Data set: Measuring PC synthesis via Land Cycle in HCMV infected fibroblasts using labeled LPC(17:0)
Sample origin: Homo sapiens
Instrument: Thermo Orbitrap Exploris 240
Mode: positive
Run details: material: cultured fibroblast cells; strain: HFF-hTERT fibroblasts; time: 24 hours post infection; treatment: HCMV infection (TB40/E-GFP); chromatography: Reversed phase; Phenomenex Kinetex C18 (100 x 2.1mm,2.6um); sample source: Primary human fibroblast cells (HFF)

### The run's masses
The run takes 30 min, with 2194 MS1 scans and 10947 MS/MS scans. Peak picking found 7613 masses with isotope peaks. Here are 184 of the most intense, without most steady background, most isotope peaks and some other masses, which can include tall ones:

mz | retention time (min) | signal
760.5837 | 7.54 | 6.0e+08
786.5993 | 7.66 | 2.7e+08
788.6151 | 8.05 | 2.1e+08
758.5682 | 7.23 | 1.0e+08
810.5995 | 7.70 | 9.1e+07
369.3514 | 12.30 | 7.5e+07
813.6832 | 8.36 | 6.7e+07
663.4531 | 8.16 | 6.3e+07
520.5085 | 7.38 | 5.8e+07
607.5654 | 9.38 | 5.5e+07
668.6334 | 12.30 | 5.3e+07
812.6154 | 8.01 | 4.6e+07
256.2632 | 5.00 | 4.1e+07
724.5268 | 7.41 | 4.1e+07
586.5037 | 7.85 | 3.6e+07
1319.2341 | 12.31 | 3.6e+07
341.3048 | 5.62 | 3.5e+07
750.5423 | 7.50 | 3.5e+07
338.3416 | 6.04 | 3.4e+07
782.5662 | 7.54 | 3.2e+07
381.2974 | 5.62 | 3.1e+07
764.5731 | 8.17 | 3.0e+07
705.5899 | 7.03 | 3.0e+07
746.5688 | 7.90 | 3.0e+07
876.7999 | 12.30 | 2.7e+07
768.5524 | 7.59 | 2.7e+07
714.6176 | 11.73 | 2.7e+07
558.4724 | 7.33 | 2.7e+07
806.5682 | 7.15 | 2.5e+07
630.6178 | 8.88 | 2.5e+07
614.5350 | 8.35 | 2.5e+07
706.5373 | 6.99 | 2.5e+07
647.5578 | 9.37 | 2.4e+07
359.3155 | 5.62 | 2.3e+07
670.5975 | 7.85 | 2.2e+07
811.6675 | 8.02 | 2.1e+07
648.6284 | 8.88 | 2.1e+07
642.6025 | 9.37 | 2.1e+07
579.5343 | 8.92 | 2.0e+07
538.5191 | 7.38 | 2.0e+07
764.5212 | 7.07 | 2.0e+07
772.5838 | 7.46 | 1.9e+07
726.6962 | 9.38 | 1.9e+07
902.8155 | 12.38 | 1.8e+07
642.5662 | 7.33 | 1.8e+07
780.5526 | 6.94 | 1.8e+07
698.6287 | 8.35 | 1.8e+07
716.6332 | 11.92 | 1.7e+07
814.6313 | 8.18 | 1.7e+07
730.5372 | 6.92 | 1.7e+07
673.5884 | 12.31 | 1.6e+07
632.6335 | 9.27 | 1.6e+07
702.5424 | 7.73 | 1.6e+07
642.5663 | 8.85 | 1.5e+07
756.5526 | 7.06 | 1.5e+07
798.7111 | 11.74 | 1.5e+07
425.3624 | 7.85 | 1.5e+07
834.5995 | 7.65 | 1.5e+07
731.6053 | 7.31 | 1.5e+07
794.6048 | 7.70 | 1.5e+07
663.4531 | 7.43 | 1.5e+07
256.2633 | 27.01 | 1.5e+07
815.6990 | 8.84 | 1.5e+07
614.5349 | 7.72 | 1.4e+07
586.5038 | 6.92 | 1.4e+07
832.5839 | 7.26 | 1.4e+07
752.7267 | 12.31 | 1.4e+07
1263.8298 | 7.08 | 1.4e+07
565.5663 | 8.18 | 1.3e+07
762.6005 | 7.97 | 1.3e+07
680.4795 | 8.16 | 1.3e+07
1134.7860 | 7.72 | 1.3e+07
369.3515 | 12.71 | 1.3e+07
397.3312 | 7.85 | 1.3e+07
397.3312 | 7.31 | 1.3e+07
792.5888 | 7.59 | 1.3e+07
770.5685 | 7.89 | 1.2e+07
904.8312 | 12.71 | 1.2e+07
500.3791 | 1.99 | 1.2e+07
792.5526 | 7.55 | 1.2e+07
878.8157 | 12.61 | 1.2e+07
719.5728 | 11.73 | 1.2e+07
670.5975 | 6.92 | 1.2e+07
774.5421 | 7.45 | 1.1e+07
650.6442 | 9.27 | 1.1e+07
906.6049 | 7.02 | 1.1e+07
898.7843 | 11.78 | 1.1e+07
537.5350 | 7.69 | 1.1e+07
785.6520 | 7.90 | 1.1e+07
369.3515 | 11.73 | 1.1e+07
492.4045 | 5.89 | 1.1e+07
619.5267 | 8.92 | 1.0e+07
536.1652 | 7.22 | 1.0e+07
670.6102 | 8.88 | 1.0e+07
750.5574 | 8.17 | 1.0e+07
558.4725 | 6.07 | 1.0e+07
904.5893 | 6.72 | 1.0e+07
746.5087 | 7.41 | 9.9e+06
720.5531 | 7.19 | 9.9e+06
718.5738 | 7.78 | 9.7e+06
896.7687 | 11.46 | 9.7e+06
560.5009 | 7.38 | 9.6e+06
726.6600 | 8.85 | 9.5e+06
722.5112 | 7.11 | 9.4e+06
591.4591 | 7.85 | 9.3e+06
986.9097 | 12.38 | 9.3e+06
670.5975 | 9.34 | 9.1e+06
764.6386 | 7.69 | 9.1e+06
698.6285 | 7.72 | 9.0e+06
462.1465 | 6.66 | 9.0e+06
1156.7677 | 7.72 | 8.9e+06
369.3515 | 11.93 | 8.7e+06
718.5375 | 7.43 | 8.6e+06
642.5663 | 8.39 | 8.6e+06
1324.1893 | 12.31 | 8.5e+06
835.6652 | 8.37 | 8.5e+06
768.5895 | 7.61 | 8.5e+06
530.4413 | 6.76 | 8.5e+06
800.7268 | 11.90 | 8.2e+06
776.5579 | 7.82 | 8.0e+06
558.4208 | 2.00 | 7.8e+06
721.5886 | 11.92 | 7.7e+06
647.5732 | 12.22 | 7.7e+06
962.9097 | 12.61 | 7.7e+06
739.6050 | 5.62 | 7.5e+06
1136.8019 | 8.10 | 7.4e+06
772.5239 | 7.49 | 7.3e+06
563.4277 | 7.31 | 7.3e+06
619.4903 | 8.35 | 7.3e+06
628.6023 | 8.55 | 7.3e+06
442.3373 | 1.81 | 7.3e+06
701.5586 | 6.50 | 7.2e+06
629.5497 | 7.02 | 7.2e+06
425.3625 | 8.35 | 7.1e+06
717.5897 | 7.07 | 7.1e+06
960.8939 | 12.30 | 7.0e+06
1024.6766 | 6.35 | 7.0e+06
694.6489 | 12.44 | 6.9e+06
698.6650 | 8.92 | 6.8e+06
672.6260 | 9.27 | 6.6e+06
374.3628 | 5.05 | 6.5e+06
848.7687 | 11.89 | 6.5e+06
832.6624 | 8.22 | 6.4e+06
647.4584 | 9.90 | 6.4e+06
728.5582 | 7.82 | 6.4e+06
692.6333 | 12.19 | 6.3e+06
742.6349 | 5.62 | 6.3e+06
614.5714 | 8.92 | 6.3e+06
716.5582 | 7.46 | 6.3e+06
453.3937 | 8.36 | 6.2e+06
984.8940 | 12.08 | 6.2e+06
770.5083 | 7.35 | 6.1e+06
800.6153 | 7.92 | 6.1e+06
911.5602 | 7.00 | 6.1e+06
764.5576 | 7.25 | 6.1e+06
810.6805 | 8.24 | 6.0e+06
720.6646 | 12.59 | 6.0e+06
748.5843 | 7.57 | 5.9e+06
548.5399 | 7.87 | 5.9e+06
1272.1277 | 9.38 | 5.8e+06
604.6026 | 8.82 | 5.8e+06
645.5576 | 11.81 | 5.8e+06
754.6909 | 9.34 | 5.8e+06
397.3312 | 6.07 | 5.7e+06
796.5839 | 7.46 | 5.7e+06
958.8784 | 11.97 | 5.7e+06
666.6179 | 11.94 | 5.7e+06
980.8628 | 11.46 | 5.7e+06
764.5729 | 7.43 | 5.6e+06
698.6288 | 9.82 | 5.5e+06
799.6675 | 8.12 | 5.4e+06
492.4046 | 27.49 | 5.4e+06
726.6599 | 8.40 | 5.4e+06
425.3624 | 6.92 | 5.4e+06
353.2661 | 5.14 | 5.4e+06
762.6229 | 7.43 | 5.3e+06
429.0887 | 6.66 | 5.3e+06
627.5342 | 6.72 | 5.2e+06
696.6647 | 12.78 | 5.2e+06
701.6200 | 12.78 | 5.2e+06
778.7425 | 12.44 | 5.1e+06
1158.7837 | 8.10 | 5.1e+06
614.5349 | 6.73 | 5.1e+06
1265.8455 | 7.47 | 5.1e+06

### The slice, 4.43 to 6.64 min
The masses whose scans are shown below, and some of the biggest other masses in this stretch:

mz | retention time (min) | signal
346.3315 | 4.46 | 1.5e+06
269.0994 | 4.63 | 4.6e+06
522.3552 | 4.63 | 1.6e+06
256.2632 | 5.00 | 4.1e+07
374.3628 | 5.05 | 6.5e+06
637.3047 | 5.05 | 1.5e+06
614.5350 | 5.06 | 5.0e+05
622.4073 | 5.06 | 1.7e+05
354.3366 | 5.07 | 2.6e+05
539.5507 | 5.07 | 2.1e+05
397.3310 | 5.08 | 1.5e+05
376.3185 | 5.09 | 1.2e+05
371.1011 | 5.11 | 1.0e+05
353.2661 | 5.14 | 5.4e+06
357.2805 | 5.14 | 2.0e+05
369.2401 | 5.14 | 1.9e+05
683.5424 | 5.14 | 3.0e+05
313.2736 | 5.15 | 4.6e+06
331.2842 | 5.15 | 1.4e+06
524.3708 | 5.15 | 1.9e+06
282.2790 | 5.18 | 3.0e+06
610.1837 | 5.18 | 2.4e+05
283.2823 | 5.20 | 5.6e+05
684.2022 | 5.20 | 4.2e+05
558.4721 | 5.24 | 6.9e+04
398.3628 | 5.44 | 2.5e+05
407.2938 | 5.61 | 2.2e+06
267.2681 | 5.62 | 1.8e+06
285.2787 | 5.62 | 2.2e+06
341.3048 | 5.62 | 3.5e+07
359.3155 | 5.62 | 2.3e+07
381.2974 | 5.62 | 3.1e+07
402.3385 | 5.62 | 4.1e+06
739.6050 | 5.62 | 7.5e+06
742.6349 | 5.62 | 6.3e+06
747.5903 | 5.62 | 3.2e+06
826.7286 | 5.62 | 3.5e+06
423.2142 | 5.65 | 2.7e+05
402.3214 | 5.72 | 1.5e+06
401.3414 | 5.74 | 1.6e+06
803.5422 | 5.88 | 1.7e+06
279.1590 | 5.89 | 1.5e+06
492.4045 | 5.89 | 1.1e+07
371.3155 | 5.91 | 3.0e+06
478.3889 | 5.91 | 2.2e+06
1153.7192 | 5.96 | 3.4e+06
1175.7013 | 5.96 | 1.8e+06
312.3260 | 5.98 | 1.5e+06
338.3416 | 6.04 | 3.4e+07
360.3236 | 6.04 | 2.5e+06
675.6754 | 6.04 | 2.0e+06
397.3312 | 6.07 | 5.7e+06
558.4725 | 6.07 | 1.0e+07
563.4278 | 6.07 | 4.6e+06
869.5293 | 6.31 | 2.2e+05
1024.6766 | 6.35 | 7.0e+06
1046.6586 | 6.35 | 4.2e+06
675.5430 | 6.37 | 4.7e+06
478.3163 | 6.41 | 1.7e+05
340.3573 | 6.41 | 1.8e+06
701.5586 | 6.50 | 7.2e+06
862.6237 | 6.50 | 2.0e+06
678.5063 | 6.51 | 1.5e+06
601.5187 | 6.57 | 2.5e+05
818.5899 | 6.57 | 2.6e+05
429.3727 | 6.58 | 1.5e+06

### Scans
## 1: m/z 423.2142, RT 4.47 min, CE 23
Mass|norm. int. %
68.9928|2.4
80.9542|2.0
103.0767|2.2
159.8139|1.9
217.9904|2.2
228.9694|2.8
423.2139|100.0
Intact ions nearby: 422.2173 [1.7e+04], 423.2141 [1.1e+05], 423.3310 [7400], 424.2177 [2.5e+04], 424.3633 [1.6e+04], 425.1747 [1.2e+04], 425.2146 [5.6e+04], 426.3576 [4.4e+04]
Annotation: Best ion formula, uncertain: C24H32NaO5+. This ion alone may not settle the call.

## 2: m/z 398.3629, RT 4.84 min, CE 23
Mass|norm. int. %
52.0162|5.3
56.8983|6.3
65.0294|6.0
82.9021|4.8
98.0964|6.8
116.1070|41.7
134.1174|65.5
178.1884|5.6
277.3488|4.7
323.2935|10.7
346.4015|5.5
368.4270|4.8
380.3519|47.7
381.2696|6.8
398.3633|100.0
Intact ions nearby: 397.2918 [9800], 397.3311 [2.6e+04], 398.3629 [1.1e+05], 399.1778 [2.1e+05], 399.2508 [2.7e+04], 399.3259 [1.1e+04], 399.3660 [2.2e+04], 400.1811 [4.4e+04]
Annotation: Tentatively the lipid FA 18:1 amide of diisopropanolamine (C24H47NO3, [M+H]+).
Peak formulas, by exact mass: 398.3633: C24H48NO3+ precursor | 380.3519: C24H46NO2+ loss of H2O | 323.2935: C21H39O2+ loss of C3H9NO | 134.1174: C6H16NO2+ | 116.1070: C6H14NO+ | 98.0964: C6H12N+

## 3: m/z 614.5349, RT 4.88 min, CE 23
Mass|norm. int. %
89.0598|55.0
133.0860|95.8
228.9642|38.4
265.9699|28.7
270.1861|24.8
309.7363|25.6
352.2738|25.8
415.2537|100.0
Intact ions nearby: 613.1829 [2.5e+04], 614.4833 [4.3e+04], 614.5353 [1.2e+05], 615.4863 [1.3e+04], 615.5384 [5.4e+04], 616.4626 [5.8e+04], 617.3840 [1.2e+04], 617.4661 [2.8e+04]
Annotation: Best ion formula, uncertain: C36H72NO6+. This scan alone may not settle the call. Much of the strong signal is not assigned to this ion.

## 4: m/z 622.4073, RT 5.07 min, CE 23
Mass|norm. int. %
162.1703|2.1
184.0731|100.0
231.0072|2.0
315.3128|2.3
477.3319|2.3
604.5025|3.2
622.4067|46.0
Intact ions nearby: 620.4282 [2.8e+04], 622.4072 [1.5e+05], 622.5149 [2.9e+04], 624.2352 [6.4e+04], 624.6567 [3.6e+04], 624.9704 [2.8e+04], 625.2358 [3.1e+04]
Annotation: Probably PC 23:1;O, C31H60NO9P, as [M+H]+.
Peak formulas, by exact mass: 622.4067: C31H61NO9P+ precursor | 184.0731: C5H15NO4P+

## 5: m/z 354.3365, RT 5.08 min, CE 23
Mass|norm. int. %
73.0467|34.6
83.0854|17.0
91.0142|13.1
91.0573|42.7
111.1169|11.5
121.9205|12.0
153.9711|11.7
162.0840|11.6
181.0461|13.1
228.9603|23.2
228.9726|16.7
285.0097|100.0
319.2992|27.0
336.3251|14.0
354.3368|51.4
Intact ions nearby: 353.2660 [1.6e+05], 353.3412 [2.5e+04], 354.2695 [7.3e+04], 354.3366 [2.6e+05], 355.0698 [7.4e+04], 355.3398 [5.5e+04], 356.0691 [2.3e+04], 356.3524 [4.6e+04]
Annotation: Reads as siloxane background ion.

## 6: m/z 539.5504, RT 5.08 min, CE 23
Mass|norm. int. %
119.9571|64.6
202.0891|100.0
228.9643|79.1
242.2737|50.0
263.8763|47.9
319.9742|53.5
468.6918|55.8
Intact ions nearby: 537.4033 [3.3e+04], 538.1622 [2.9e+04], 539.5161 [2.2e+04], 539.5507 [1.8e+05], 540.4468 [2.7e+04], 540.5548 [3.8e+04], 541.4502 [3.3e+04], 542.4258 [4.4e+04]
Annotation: Reads as inorganic or metal-containing ion.

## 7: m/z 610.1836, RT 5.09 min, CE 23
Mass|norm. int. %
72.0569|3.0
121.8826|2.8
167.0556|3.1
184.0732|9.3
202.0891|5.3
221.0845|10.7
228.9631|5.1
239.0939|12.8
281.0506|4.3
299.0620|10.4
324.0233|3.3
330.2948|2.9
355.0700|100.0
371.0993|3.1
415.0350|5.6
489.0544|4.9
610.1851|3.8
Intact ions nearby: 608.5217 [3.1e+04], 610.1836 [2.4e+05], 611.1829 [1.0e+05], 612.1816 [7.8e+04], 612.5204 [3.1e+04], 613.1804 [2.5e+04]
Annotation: Reads as siloxane background ion.

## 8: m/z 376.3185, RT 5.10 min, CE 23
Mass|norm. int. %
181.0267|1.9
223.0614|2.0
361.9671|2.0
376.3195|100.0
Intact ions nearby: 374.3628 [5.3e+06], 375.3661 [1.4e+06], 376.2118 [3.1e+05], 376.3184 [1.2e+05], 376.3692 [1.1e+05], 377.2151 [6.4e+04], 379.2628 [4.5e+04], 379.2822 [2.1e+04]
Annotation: The ion is C22H43NNaO2+. This ion alone may not settle the call. The spectrum may be mixed.

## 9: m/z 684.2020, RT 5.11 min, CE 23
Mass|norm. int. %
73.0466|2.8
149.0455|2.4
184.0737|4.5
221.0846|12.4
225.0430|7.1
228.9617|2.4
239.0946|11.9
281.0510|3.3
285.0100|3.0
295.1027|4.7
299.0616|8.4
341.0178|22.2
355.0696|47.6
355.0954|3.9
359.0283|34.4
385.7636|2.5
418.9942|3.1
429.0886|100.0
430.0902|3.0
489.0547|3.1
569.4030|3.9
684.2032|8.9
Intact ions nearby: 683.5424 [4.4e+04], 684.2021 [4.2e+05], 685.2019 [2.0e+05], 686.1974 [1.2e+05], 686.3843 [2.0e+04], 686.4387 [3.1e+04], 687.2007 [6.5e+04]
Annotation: Reads as siloxane background ion.

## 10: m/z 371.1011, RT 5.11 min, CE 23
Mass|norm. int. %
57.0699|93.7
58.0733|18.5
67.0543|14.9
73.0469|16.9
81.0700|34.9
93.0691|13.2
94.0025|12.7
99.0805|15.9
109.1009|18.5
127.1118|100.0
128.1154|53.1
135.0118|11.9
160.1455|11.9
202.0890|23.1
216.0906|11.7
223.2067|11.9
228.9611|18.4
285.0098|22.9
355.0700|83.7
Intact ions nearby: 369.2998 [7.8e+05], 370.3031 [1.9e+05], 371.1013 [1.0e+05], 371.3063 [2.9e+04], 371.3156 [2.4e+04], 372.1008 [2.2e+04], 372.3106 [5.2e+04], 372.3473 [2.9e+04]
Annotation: Reads as siloxane background ion.

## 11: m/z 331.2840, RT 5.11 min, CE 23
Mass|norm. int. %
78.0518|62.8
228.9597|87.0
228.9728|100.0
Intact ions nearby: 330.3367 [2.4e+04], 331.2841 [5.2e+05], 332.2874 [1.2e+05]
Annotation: The ion is C19H39O4+. This ion alone may not settle the call. Much of the strong signal is not assigned to this ion.

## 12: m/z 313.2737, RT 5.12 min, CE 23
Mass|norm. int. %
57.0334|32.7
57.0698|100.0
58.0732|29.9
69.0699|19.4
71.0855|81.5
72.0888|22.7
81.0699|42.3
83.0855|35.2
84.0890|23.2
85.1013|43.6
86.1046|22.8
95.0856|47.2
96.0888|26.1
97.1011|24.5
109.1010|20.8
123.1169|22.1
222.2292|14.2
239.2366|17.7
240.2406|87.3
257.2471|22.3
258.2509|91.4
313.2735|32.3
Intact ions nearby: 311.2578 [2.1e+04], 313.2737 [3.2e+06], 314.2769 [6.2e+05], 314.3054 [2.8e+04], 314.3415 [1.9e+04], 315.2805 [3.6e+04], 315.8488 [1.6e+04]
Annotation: The ion is C19H37O3+.
Peak formulas, by exact mass: 313.2735: C19H37O3+ precursor | 257.2471: C16H33O2+ loss of C3H4O | 239.2366: C16H31O+ loss of C3H6O2 | 123.1169: C9H15+ | 109.1010: C8H13+ | 97.1011: C7H13+ | 95.0856: C7H11+ | 85.1013: C6H13+ | 83.0855: C6H11+ | 81.0699: C6H9+ | 71.0855: C5H11+ | 69.0699: C5H9+ | 57.0698: C4H9+ | 57.0334: C3H5O+

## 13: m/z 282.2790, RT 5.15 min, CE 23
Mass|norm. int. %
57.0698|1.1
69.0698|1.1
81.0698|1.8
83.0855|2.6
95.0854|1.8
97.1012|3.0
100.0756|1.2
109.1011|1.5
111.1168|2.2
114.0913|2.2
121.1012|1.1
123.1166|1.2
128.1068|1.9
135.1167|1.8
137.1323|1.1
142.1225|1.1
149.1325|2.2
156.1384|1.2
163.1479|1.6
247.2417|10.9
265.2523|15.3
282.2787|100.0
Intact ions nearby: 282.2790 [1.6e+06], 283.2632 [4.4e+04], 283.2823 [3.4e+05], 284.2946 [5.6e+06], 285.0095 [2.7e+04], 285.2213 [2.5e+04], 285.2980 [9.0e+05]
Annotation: Tentatively the lipid FA 18:1 amide (C18H35NO, [M+H]+).
Peak formulas, by exact mass: 282.2787: C18H36NO+ precursor | 265.2523: C18H33O+ loss of NH3 | 247.2417: C18H31+ loss of H2O + NH3 | 156.1384: C9H18NO+ | 149.1325: C11H17+ | 142.1225: C8H16NO+ | 137.1323: C10H17+ | 135.1167: C10H15+ | 128.1068: C7H14NO+ | 123.1166: C9H15+ | 121.1012: C9H13+ | 114.0913: C6H12NO+ | 111.1168: C8H15+ | 109.1011: C8H13+ | 100.0756: C5H10NO+ | 97.1012: C7H13+ | 95.0854: C7H11+ | 83.0855: C6H11+ | 81.0698: C6H9+ | 69.0698: C5H9+ | 57.0698: C4H9+

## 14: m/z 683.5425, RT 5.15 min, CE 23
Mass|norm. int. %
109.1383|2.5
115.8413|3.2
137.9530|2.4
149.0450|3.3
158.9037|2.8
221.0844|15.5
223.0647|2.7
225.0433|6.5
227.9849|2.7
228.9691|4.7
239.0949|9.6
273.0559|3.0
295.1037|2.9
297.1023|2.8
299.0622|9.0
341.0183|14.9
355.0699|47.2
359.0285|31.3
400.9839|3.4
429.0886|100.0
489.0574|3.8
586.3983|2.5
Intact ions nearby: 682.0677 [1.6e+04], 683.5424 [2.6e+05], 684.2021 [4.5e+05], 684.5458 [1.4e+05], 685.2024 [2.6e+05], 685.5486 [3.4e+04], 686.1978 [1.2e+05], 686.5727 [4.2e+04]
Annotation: Reads as siloxane background ion. The spectrum may be mixed.

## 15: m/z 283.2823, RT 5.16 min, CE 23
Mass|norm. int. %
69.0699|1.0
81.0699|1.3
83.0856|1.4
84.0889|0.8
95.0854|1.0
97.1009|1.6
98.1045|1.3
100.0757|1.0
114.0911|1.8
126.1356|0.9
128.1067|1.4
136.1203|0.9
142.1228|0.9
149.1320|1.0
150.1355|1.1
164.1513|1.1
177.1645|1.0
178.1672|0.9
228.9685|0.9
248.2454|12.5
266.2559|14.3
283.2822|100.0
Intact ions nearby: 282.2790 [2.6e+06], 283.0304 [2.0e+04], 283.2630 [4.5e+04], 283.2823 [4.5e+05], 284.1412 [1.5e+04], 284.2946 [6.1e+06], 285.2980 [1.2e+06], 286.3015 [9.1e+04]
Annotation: The ion is C18H36NO+. What was isolated is the M+1 isotope of that ion.

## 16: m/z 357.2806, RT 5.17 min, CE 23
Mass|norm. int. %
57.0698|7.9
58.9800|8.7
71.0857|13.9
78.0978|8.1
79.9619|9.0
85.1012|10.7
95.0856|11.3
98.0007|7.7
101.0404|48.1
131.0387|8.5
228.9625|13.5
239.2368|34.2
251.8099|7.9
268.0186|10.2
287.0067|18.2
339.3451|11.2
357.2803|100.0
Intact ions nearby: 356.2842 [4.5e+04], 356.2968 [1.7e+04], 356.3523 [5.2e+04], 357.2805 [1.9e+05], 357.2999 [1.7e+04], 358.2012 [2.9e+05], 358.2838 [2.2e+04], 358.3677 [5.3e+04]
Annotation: Formula: undetermined. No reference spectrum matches.

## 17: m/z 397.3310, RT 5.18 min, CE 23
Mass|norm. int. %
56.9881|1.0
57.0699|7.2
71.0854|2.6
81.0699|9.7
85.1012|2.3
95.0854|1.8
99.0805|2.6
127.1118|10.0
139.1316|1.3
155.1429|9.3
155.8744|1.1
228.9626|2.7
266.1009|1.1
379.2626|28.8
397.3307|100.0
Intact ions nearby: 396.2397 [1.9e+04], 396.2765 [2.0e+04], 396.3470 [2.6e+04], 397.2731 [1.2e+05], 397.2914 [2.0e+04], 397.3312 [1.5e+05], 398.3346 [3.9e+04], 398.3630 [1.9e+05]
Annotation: Best ion formula, uncertain: C24H45O4+. This scan alone may not settle the call.
Peak formulas, by exact mass: 397.3307: C24H45O4+ precursor | 155.1429: C10H19O+ | 127.1118: C8H15O+ | 99.0805: C6H11O+ | 95.0854: C7H11+ | 85.1012: C6H13+ | 81.0699: C6H9+ | 71.0854: C5H11+ | 57.0699: C4H9+
Ranked candidates for C24H44O4 [M+H]+: CCCCC(CC)C(=O)OCC1CCC(COC(=O)C(CC)CCCC)CC1 0.16 | CCCCC(CC)C(=O)OC1C(C)(C)C(OC(=O)C(CC)CCCC)C1(C)C 0.04 | bis(2-ethylhexyl) cyclohexane-1,2-dicarboxylate, CCCCC(CC)COC(=O)C1CCCCC1C(=O)OCC(CC)CCCC 0.03 | none of these 0.77

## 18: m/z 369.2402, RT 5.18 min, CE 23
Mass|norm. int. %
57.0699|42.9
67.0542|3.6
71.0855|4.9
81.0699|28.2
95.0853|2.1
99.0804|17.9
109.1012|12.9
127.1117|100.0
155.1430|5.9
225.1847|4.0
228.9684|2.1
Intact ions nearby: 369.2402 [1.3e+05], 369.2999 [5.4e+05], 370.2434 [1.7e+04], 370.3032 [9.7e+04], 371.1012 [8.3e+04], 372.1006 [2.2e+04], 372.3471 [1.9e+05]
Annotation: Elutes with scan 11, and the two masses fit one molecule, C19H38O4, as [M+H]+ there and [M+K]+ here. The ion is then C19H38KO4+.
Peak formulas, by exact mass: 155.1430: C10H19O+ | 127.1117: C8H15O+ | 109.1012: C8H13+ | 99.0804: C6H11O+ | 81.0699: C6H9+ | 71.0855: C5H11+ | 57.0699: C4H9+

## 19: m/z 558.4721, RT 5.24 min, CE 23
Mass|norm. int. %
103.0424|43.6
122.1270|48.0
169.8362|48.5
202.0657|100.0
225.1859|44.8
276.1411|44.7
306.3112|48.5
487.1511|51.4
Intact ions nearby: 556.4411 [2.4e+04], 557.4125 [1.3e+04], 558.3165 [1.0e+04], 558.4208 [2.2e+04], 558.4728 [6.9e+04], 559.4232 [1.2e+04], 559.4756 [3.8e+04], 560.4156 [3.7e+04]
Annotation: The ion is C32H64NO6+. This scan alone may not settle the call. Much of the strong signal is not assigned to this ion.

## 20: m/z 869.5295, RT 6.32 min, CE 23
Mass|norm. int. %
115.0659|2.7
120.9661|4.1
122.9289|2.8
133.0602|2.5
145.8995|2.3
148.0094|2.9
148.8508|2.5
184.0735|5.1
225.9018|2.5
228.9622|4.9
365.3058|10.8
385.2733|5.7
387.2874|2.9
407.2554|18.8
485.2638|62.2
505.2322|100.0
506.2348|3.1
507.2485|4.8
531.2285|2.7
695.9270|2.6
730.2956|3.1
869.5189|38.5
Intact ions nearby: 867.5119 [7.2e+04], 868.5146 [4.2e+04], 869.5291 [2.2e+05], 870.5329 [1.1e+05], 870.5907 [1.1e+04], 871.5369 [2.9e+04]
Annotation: Best ion formula, uncertain: C48H79NaO10P+.
Peak formulas, by exact mass: 507.2485: C25H41NaO7P+ | 505.2322: C25H39NaO7P+ | 485.2638: C23H43NaO7P+ | 385.2733: C25H37O3+ | 365.3058: C23H41O3+

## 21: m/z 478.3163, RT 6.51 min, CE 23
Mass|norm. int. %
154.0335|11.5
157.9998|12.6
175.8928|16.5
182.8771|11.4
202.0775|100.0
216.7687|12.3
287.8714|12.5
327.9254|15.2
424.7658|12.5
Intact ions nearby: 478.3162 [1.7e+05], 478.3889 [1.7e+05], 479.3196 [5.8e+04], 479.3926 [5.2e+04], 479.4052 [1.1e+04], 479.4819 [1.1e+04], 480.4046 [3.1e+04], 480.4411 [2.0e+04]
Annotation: Ranked ion formulas (unconfirmed): C27H44NO6+ 0.11. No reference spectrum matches.

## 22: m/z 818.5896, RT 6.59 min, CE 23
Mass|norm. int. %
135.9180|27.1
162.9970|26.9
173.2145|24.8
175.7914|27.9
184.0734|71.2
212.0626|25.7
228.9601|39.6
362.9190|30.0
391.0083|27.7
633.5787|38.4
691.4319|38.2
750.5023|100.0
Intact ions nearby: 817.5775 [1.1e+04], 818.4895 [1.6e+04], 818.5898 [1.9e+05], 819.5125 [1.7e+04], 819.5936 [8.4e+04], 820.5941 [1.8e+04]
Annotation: Level 3: PS 38:1 | C44H84NO10P | [M+H]+.

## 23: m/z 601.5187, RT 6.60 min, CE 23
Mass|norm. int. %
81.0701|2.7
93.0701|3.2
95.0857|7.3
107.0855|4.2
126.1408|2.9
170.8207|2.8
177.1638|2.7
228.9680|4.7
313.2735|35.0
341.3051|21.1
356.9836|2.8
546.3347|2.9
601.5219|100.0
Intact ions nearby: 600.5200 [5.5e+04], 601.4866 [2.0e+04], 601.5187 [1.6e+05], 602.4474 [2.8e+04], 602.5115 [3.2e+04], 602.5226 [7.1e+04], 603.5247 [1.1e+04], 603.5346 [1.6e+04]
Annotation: Best ion formula, uncertain: C39H69O4+.
Peak formulas, by exact mass: 601.5219: C39H69O4+ precursor | 341.3051: C21H41O3+ | 313.2735: C19H37O3+ | 177.1638: C13H21+ | 107.0855: C8H11+ | 95.0857: C7H11+ | 93.0701: C7H9+ | 81.0701: C6H9+

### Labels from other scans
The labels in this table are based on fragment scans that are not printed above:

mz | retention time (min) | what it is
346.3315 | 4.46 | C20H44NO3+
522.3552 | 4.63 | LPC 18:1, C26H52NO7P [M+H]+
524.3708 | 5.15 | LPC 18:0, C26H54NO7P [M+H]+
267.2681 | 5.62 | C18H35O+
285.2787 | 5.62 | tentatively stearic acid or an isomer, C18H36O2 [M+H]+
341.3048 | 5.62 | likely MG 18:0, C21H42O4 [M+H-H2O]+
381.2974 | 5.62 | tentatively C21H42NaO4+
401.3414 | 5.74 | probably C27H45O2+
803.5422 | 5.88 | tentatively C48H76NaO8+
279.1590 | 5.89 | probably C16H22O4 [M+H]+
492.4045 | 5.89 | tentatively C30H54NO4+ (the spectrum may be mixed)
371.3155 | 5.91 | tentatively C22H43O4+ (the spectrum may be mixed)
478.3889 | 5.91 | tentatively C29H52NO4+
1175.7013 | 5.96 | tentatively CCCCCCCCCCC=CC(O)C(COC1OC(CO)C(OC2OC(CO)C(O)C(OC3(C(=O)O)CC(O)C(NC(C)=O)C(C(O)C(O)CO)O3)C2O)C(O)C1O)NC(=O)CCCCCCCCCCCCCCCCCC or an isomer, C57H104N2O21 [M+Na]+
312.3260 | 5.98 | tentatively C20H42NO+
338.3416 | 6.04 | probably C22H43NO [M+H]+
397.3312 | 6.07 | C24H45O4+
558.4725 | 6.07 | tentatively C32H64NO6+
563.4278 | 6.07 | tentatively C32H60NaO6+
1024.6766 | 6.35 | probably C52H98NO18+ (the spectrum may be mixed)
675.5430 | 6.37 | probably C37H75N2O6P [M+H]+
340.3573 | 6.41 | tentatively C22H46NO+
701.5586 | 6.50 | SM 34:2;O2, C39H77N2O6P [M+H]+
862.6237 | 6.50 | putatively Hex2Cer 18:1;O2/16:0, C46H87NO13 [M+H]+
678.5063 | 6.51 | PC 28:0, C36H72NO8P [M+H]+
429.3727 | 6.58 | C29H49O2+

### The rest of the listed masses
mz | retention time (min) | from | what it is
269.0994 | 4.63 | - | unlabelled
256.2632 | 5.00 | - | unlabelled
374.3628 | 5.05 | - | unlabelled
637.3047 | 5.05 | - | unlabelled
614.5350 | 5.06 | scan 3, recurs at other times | tentatively C36H72NO6+ (the spectrum may be mixed) (perhaps background, or a peak's tail)
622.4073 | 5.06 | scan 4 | likely PC 23:1;O, C31H60NO9P [M+H]+
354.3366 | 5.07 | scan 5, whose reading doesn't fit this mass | unlabelled
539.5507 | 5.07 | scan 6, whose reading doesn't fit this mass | unlabelled
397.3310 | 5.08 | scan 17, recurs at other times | tentatively C24H45O4+ (perhaps background, or a peak's tail)
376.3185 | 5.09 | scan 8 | probably C22H43NNaO2+ (the spectrum may be mixed)
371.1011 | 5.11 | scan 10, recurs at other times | probably a siloxane background ion (perhaps background, or a peak's tail)
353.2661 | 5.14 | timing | probably [M+Na]+ of the molecule that gives 331.2842 (C19H38O4)
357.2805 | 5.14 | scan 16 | unlabelled
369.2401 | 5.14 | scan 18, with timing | probably [M+K]+ of the molecule that gives 331.2842 (C19H38O4)
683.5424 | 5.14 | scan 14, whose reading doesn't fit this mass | unlabelled
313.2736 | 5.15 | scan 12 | C19H37O3+
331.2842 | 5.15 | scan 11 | probably C19H39O4+ (the spectrum may be mixed), which with 353.2661 and 369.2401 fits [M+H]+ of C19H38O4
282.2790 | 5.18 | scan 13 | tentatively FA 18:1 amide, C18H35NO [M+H]+, usually a lab contaminant
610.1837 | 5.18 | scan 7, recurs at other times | probably a siloxane background ion (perhaps background, or a peak's tail)
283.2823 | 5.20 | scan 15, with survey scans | probably an isotope peak of 282.2790
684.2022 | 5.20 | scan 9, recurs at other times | probably a siloxane background ion (perhaps background, or a peak's tail)
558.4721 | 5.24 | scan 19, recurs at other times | probably C32H64NO6+ (the spectrum may be mixed) (perhaps background, or a peak's tail)
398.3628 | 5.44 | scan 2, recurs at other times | tentatively FA 18:1 amide of diisopropanolamine, C24H47NO3 [M+H]+, usually a lab contaminant (perhaps background, or a peak's tail)
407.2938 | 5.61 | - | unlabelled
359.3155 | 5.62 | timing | probably [M+H]+ of the molecule that gives 381.2974 (tentatively C21H42O4)
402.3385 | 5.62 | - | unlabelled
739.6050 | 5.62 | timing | probably [2M+Na]+ of the molecule that gives 341.3048 (likely MG 18:0)
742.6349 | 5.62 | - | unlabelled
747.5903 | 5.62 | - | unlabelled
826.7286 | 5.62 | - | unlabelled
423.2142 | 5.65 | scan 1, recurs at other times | tentatively C24H32NaO5+ (perhaps background, or a peak's tail)
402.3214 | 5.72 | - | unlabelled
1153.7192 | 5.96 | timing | probably [M+H]+ of the molecule that gives 1175.7013 (C57H104N2O21)
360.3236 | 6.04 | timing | probably [M+Na]+ of the molecule that gives 338.3416 (C22H43NO)
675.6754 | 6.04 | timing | probably [2M+H]+ of the molecule that gives 338.3416 (C22H43NO)
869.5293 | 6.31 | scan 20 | tentatively C48H79NaO10P+
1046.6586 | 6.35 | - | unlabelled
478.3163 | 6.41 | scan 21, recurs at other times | unlabelled (perhaps background, or a peak's tail)
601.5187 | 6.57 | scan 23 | tentatively C39H69O4+
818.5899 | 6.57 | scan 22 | PS 38:1, C44H84NO10P [M+H]+

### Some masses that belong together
- At 5.15 min, 3 masses probably come from one molecule, C19H38O4: 331.2842 [M+H]+, 353.2661 [M+Na]+ and 369.2401 [M+K]+.
- At 5.62 min, 2 masses probably come from one molecule, likely MG 18:0 (C21H42O4): 341.3048 [M+H-H2O]+ and 739.6050 [2M+Na]+.
- At 5.62 min, 2 masses probably come from one molecule, C21H42O4: 381.2974 [M+Na]+ and 359.3155 [M+H]+.
- At 5.96 min, 2 masses probably come from one molecule, tentatively CCCCCCCCCCC=CC(O)C(COC1OC(CO)C(OC2OC(CO)C(O)C(OC3(C(=O)O)CC(O)C(NC(C)=O)C(C(O)C(O)CO)O3)C2O)C(O)C1O)NC(=O)CCCCCCCCCCCCCCCCCC or an isomer (C57H104N2O21): 1175.7013 [M+Na]+ and 1153.7192 [M+H]+.
- At 6.04 min, 3 masses probably come from one molecule, C22H43NO: 338.3416 [M+H]+, 360.3236 [M+Na]+ and 675.6754 [2M+H]+.